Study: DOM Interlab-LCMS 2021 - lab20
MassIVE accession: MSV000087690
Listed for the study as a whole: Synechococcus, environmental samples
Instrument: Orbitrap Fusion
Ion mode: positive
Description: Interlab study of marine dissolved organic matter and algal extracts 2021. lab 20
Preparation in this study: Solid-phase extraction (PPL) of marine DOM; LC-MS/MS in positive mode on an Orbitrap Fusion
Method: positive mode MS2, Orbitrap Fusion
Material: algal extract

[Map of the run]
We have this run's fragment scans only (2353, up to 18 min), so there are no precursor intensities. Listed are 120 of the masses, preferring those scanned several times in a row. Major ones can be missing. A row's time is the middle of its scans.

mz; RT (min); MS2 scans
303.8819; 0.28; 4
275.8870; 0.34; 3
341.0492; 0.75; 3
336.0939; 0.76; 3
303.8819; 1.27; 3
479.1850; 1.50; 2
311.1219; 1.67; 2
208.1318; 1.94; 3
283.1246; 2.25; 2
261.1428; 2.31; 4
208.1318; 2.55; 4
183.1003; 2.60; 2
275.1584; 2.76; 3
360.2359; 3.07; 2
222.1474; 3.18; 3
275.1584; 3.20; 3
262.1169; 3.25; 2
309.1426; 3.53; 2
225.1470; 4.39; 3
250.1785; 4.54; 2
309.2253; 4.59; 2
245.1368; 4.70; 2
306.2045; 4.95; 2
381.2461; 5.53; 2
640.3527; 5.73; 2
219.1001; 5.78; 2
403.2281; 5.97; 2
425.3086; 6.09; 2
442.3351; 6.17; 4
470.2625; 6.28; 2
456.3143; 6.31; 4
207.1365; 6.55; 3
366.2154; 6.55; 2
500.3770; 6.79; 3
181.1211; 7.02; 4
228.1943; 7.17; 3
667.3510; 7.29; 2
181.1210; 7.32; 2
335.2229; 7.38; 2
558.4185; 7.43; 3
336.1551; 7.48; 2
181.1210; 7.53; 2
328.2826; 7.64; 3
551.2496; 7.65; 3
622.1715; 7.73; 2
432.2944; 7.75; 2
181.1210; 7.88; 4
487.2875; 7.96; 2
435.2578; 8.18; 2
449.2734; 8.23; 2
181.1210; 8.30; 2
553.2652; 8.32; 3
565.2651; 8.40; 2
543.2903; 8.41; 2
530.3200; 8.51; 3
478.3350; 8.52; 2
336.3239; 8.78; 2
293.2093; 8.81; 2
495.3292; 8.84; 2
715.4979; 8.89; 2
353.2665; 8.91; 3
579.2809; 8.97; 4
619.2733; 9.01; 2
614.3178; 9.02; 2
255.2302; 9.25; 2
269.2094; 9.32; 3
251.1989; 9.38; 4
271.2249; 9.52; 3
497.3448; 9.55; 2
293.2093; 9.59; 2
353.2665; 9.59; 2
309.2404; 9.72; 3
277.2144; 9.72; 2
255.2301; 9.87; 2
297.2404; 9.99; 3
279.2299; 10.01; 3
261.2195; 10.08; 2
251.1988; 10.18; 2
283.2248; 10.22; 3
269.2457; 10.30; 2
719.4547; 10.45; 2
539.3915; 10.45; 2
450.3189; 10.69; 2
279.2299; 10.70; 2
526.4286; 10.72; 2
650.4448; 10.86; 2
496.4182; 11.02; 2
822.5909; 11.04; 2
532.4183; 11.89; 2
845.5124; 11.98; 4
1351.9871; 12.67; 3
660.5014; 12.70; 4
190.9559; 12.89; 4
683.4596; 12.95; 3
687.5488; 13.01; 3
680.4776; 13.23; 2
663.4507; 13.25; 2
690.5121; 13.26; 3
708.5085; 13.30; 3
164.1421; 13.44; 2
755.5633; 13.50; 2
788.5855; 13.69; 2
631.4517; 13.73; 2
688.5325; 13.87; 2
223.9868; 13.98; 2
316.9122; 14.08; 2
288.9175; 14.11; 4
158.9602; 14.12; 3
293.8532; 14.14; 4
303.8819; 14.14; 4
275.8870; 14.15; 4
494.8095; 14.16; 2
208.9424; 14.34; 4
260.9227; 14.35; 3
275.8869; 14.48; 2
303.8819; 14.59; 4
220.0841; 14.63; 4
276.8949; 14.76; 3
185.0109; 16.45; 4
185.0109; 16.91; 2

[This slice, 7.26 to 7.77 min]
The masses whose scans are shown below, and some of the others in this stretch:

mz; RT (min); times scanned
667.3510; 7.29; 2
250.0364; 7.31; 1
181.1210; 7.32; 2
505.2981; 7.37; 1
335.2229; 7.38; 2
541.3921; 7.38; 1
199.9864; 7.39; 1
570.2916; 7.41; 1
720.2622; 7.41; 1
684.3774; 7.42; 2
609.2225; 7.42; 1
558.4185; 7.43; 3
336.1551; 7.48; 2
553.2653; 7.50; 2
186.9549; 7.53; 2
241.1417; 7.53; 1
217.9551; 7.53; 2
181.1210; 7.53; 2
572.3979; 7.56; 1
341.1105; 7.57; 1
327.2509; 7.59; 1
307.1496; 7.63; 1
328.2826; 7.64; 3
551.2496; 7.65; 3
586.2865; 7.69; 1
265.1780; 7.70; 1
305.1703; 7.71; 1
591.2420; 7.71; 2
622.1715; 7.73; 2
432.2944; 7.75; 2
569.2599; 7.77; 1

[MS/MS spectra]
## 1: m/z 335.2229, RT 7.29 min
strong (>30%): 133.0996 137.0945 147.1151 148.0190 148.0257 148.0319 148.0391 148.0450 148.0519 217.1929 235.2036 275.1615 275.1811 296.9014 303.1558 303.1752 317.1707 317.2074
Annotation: Low-mass fragments fit 147.1151 C11H15+, 133.0996 C10H13+. No confident formula. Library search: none.

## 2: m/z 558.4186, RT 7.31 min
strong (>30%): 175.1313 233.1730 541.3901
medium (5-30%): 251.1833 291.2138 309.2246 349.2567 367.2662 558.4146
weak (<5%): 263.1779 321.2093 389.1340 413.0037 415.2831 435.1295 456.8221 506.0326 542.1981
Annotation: Tentatively PPG (9), CC(O)COC(C)COC(C)COC(C)COC(C)COC(C)COC(C)COC(C)COC(C)CO or a related isomer (C27H56O10, [M+NH4]+).
Possible structures for C27H56O10 [M+NH4]+ (probability): PPG (9), CC(O)COC(C)COC(C)COC(C)COC(C)COC(C)COC(C)COC(C)COC(C)CO, p=18%; something else, p=82%
Peak assignments: m/z 175.1313 C9H19O3+; m/z 233.1730 C12H25O4+; m/z 251.1833 C12H27O5+; m/z 291.2138 C15H31O5+; m/z 309.2246 C15H33O6+; m/z 367.2662 C18H39O7+ loss of C9H21NO3; m/z 541.3901 C27H57O10+ loss of NH3; m/z 558.4146 precursor

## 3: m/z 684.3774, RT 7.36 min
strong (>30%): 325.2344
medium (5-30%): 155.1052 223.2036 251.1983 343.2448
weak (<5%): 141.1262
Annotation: Low-mass fragments fit 155.1052 C9H15O2+. No confident formula. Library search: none.

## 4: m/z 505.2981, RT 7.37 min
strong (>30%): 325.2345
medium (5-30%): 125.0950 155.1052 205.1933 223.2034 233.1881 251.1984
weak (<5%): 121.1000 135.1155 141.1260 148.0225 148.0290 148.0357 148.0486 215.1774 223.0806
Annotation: Mass differences fit C6H12O6 to 325.2345. Low-mass fragments fit 155.1052 C9H15O2+, 125.0950 C8H13O+. Candidate ion formulas, none certain: C25H45O10+ 0.43; C26H41N4O6+ 0.15. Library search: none.

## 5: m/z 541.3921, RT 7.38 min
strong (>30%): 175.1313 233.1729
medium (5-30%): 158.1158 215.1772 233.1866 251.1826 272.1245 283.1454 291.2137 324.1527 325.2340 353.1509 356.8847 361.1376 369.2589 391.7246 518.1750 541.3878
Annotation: Elutes with scan 2, and the two masses fit one molecule, C27H56O10, as [M+NH4]+ there and [M+H]+ here. [M+H]+ of C27H56O10; best candidate, uncertain: PPG (9), CC(O)COC(C)COC(C)COC(C)COC(C)COC(C)COC(C)COC(C)COC(C)CO. This scan alone may not settle the call.
Possible structures for C27H56O10 [M+H]+ (probability): PPG (9), CC(O)COC(C)COC(C)COC(C)COC(C)COC(C)COC(C)COC(C)COC(C)CO, p=56%; something else, p=44%
Peak assignments: m/z 175.1313 C9H19O3+; m/z 215.1772 C16H23+; m/z 233.1729 C12H25O4+; m/z 251.1826 C12H27O5+; m/z 291.2137 C15H31O5+; m/z 541.3878 precursor

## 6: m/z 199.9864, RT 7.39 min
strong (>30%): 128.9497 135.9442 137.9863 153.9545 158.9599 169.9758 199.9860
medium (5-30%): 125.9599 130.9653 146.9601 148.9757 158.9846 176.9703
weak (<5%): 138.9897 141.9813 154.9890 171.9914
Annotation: Likely inorganic or metal-containing ion.

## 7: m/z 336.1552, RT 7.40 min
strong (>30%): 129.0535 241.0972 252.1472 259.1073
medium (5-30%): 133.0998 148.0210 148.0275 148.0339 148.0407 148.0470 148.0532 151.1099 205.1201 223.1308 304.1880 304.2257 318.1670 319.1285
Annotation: Ion C15H27ClNO5+, likely [M+NH4]+ of C15H23ClO5; structure open. This scan alone may not settle the call.
Peak assignments: m/z 129.0535 C6H9O3+; m/z 133.0998 C10H13+; m/z 151.1099 C10H15O+ loss of C5H12ClNO4; m/z 205.1201 C13H17O2+; m/z 223.1308 C13H19O3+; m/z 241.0972 C13H18ClO2+; m/z 259.1073 C13H20ClO3+ loss of C2H7NO2; m/z 319.1285 C15H24ClO5+ loss of NH3

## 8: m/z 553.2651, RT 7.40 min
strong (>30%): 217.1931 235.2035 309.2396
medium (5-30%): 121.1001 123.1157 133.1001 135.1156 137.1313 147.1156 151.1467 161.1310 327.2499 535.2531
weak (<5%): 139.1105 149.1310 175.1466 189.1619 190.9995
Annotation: Best ion formula, uncertain: C25H45O11S+.
Peak assignments: m/z 121.1001 C9H13+; m/z 123.1157 C9H15+; m/z 133.1001 C10H13+; m/z 135.1156 C10H15+; m/z 137.1313 C10H17+; m/z 147.1156 C11H15+; m/z 149.1310 C11H17+; m/z 151.1467 C11H19+; m/z 161.1310 C12H17+; m/z 175.1466 C13H19+; m/z 217.1931 C16H25+; m/z 235.2035 C16H27O+; m/z 309.2396 C19H33O3+; m/z 327.2499 C19H35O4+; m/z 535.2531 C25H43O10S+ loss of H2O

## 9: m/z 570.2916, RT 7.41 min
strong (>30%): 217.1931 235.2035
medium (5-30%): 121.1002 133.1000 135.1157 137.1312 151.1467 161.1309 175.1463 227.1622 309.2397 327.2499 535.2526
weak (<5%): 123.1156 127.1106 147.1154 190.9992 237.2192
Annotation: Ion C25H48NO11S+, likely [M+NH4]+ of C25H44O11S; structure open.
Peak assignments: m/z 121.1002 C9H13+; m/z 123.1156 C9H15+; m/z 133.1000 C10H13+; m/z 135.1157 C10H15+; m/z 137.1312 C10H17+; m/z 147.1154 C11H15+; m/z 151.1467 C11H19+; m/z 161.1309 C12H17+; m/z 175.1463 C13H19+; m/z 217.1931 C16H25+; m/z 227.1622 C13H23O3+; m/z 235.2035 C16H27O+; m/z 309.2397 C19H33O3+; m/z 327.2499 C19H35O4+; m/z 535.2526 C25H43O10S+ loss of H2O + NH3

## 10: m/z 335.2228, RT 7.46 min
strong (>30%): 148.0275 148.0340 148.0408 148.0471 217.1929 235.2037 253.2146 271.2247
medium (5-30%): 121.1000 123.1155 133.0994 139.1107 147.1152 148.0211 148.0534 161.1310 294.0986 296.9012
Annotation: Low-mass fragments fit 161.1310 C12H17+, 147.1152 C11H15+, 123.1155 C9H15+, 121.1000 C9H13+. No confident formula. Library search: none.

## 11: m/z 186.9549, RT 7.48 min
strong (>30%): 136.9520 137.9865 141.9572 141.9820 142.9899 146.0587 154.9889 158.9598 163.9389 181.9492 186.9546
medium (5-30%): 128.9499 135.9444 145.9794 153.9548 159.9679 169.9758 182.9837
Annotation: Likely inorganic or metal-containing ion.

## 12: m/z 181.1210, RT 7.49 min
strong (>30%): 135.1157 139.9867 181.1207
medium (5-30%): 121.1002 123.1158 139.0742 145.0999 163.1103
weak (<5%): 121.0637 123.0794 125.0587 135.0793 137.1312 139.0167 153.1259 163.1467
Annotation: The ion is C11H17O2+.
Peak assignments: m/z 121.0637 C8H9O+ loss of C3H8O; m/z 121.1002 C9H13+ loss of C2H4O2; m/z 123.0794 C8H11O+ loss of C3H6O; m/z 123.1158 C9H15+ loss of C2H2O2; m/z 125.0587 C7H9O2+ loss of C4H8; m/z 135.1157 C10H15+ loss of CH2O2; m/z 139.0742 C8H11O2+ loss of C3H6; m/z 145.0999 C11H13+ loss of 2 H2O; m/z 153.1259 C10H17O+ loss of CO; m/z 163.1103 C11H15O+ loss of H2O; m/z 181.1207 precursor

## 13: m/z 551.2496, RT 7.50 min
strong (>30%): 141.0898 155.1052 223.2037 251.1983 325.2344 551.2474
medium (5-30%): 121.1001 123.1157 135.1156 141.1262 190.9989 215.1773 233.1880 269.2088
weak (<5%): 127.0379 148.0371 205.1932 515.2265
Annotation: Low-mass fragments fit 155.1052 C9H15O2+, 141.1262 C9H17O+, 141.0898 C8H13O2+, 135.1156 C10H15+, 127.0379 C6H7O3+, 123.1157 C9H15+, 121.1001 C9H13+. Candidate ion formulas, none certain: C26H39N4O7S+ 0.42. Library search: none.

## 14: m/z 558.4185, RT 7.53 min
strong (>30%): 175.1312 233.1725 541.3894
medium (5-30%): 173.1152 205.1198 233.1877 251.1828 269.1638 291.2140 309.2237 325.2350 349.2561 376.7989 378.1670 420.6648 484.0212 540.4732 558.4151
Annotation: Tentatively PPG (9), CC(O)COC(C)COC(C)COC(C)COC(C)COC(C)COC(C)COC(C)COC(C)CO or a related isomer (C27H56O10, [M+NH4]+).
Possible structures for C27H56O10 [M+NH4]+ (probability): PPG (9), CC(O)COC(C)COC(C)COC(C)COC(C)COC(C)COC(C)COC(C)COC(C)CO, p=18%; something else, p=82%
Peak assignments: m/z 173.1152 C9H17O3+; m/z 175.1312 C9H19O3+; m/z 205.1198 C13H17O2+; m/z 233.1725 C12H25O4+; m/z 233.1877 C16H25O+; m/z 251.1828 C12H27O5+; m/z 291.2140 C15H31O5+; m/z 309.2237 C15H33O6+; m/z 541.3894 C27H57O10+ loss of NH3; m/z 558.4151 precursor

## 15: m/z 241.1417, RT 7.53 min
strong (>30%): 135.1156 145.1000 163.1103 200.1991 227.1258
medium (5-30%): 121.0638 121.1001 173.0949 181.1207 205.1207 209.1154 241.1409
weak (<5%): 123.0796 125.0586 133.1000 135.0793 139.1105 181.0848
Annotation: Ion C13H21O4+, likely [M+H]+ of C13H20O4; structure open.
Peak assignments: m/z 121.0638 C8H9O+ loss of C5H12O3; m/z 121.1001 C9H13+ loss of C4H8O4; m/z 123.0796 C8H11O+ loss of C5H10O3; m/z 125.0586 C7H9O2+ loss of C6H12O2; m/z 133.1000 C10H13+ loss of C3H8O4; m/z 135.0793 C9H11O+ loss of C4H10O3; m/z 135.1156 C10H15+ loss of C3H6O4; m/z 139.1105 C9H15O+ loss of C4H6O3; m/z 145.1000 C11H13+; m/z 163.1103 C11H15O+ loss of C2H6O3; m/z 173.0949 C12H13O+; m/z 181.1207 C11H17O2+ loss of C2H4O2; m/z 205.1207 C13H17O2+ loss of 2 H2O; m/z 209.1154 C12H17O3+ loss of CH4O; m/z 227.1258 C12H19O4+ loss of CH2; m/z 241.1409 precursor

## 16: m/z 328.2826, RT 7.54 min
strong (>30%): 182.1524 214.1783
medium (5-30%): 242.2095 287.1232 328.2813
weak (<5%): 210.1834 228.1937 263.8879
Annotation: The ion is C19H38NO3+.
Peak assignments: m/z 182.1524 C11H20NO+ loss of C8H18O2; m/z 214.1783 C12H24NO2+ loss of C7H14O; m/z 242.2095 C14H28NO2+ loss of C5H10O; m/z 328.2813 precursor

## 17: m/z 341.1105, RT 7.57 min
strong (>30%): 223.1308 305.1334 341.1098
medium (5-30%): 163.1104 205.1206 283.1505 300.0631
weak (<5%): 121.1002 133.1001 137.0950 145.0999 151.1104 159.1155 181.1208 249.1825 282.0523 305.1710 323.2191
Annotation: Elutes with scan 7, and the two masses fit one molecule, C15H23ClO5, as [M+NH4]+ there and [M+Na]+ here. The ion is then C15H23ClNaO5+.
Peak assignments: m/z 121.1002 C9H13+; m/z 133.1001 C10H13+; m/z 137.0950 C9H13O+; m/z 145.0999 C11H13+; m/z 151.1104 C10H15O+ loss of C5H8ClNaO4; m/z 159.1155 C12H15+; m/z 163.1104 C11H15O+ loss of C4H8ClNaO4; m/z 181.1208 C11H17O2+ loss of C4H6ClNaO3; m/z 205.1206 C13H17O2+; m/z 223.1308 C13H19O3+ loss of C2H4ClNaO2; m/z 305.1334 C15H22NaO5+ loss of HCl; m/z 341.1098 precursor

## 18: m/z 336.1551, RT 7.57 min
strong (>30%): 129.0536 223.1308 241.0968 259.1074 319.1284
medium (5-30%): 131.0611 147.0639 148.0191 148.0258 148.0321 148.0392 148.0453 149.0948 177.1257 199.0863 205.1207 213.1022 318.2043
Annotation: Ion C15H27ClNO5+, likely [M+NH4]+ of C15H23ClO5; structure open.
Peak assignments: m/z 129.0536 C6H9O3+; m/z 131.0611 C7H12Cl+; m/z 147.0639 C6H11O4+ loss of C9H16ClNO; m/z 149.0948 C10H13O+; m/z 177.1257 C12H17O+; m/z 199.0863 C11H16ClO+ loss of C4H11NO4; m/z 205.1207 C13H17O2+; m/z 213.1022 C12H18ClO+ loss of C3H9NO4; m/z 223.1308 C13H19O3+; m/z 241.0968 C13H18ClO2+; m/z 259.1074 C13H20ClO3+ loss of C2H7NO2; m/z 319.1284 C15H24ClO5+ loss of NH3

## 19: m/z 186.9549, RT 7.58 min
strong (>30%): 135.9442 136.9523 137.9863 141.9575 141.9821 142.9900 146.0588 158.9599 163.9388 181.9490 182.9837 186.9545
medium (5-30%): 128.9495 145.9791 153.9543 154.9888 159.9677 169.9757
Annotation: Likely inorganic or metal-containing ion.

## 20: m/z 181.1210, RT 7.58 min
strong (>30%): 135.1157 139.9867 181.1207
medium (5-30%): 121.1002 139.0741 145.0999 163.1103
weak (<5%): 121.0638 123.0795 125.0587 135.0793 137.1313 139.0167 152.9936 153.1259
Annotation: The ion is C11H17O2+.
Peak assignments: m/z 121.0638 C8H9O+ loss of C3H8O; m/z 121.1002 C9H13+ loss of C2H4O2; m/z 123.0795 C8H11O+ loss of C3H6O; m/z 125.0587 C7H9O2+ loss of C4H8; m/z 135.1157 C10H15+ loss of CH2O2; m/z 139.0741 C8H11O2+ loss of C3H6; m/z 145.0999 C11H13+ loss of 2 H2O; m/z 163.1103 C11H15O+ loss of H2O; m/z 181.1207 precursor

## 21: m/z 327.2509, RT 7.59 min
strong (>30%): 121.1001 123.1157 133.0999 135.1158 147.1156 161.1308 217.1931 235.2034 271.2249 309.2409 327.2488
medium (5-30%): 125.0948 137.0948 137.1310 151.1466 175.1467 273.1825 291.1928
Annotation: The ion is C19H35O4+.
Peak assignments: m/z 121.1001 C9H13+; m/z 123.1157 C9H15+; m/z 125.0948 C8H13O+; m/z 133.0999 C10H13+; m/z 135.1158 C10H15+ loss of C9H20O4; m/z 137.0948 C9H13O+ loss of C10H22O3; m/z 137.1310 C10H17+ loss of C9H18O4; m/z 147.1156 C11H15+; m/z 151.1466 C11H19+ loss of C8H16O4; m/z 161.1308 C12H17+; m/z 175.1467 C13H19+; m/z 217.1931 C16H25+; m/z 235.2034 C16H27O+ loss of C3H8O3; m/z 271.2249 C16H31O3+ loss of C3H4O; m/z 327.2488 precursor

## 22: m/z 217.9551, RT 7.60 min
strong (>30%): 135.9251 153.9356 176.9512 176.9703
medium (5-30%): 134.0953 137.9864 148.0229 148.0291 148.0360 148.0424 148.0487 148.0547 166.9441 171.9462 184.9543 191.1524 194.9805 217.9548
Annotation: Likely inorganic or metal-containing ion.

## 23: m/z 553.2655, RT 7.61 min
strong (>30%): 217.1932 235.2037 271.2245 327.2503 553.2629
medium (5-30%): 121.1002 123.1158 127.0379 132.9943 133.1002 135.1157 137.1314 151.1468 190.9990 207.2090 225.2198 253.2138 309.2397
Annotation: Candidate ion formulas, none certain: C21H45O16+ 0.50. Top candidate: [M+H]+ of C21H44O16. Assuming C21H45O16+: peaks explained: 327.2503 C19H35O4+, 309.2397 C19H33O3+, 271.2245 C16H31O3+, 253.2138 C16H29O2+, 235.2037 C16H27O+, 225.2198 C15H29O+, 217.1932 C16H25+, 207.2090 C15H27+, 151.1468 C11H19+, 137.1314 C10H17+, 135.1157 C10H15+, 133.1002 C10H13+, 127.0379 C6H7O3+, 123.1158 C9H15+, 121.1002 C9H13+. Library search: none.

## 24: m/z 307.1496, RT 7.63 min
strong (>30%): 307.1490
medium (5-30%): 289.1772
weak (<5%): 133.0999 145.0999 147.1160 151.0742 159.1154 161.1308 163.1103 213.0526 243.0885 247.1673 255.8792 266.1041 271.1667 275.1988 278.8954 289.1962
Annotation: The ion is C15H24NaO5+. This ion alone may not settle the call.

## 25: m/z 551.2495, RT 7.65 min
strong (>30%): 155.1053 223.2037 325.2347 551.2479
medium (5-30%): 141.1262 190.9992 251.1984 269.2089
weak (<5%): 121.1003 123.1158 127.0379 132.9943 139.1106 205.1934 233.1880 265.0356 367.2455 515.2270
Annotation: Low-mass fragments fit 155.1053 C9H15O2+, 141.1262 C9H17O+. Candidate ion formulas, none certain: C26H39N4O7S+ 0.44. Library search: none.

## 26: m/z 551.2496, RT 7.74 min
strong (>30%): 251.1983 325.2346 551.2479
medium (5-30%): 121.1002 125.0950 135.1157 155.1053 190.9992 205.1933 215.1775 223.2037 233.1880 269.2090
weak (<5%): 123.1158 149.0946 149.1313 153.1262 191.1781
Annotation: Low-mass fragments fit 155.1053 C9H15O2+, 135.1157 C10H15+, 125.0950 C8H13O+, 121.1002 C9H13+. Candidate ion formulas, none certain: C26H39N4O7S+ 0.44. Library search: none.

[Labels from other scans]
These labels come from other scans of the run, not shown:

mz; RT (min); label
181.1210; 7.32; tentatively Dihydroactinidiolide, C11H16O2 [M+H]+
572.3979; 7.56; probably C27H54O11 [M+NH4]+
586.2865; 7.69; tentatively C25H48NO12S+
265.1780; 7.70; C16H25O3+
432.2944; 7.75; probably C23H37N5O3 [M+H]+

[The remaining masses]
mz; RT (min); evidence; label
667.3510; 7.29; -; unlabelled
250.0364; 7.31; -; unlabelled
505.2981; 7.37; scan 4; unlabelled
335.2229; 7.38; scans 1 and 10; unlabelled
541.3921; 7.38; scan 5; tentatively PPG (9), C27H56O10 [M+H]+, usually a lab contaminant
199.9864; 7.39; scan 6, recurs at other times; probably an inorganic or metal-containing ion (perhaps background, or a peak's tail)
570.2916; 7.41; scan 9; probably C25H44O11S [M+NH4]+
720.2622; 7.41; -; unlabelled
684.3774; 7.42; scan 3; unlabelled
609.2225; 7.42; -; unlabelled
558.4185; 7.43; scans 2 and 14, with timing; probably [M+NH4]+ of the molecule that gives 541.3921 (tentatively PPG (9)), usually a lab contaminant
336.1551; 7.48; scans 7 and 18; probably C15H23ClO5 [M+NH4]+
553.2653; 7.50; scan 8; tentatively C25H45O11S+
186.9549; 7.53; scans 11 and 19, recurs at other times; probably an inorganic or metal-containing ion (perhaps background, or a peak's tail)
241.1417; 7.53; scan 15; probably C13H20O4 [M+H]+
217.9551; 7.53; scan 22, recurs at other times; probably an inorganic or metal-containing ion (perhaps background, or a peak's tail)
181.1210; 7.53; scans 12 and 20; C11H17O2+
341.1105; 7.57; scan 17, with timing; probably [M+Na]+ of the molecule that gives 336.1551 (C15H23ClO5)
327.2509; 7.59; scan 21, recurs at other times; C19H35O4+ (perhaps background, or a peak's tail)
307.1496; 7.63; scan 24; probably C15H24NaO5+
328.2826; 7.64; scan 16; C19H38NO3+
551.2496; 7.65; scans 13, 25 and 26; unlabelled
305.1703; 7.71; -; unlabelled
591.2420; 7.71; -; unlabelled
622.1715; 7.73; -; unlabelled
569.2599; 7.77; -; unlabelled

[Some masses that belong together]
- At 7.38 min, 2 masses probably come from one molecule, tentatively PPG (9) (C27H56O10), usually a lab contaminant: 541.3921 [M+H]+ and 558.4185 [M+NH4]+.
- At 7.48 min, 2 masses probably come from one molecule, C15H23ClO5: 336.1551 [M+NH4]+ and 341.1105 [M+Na]+.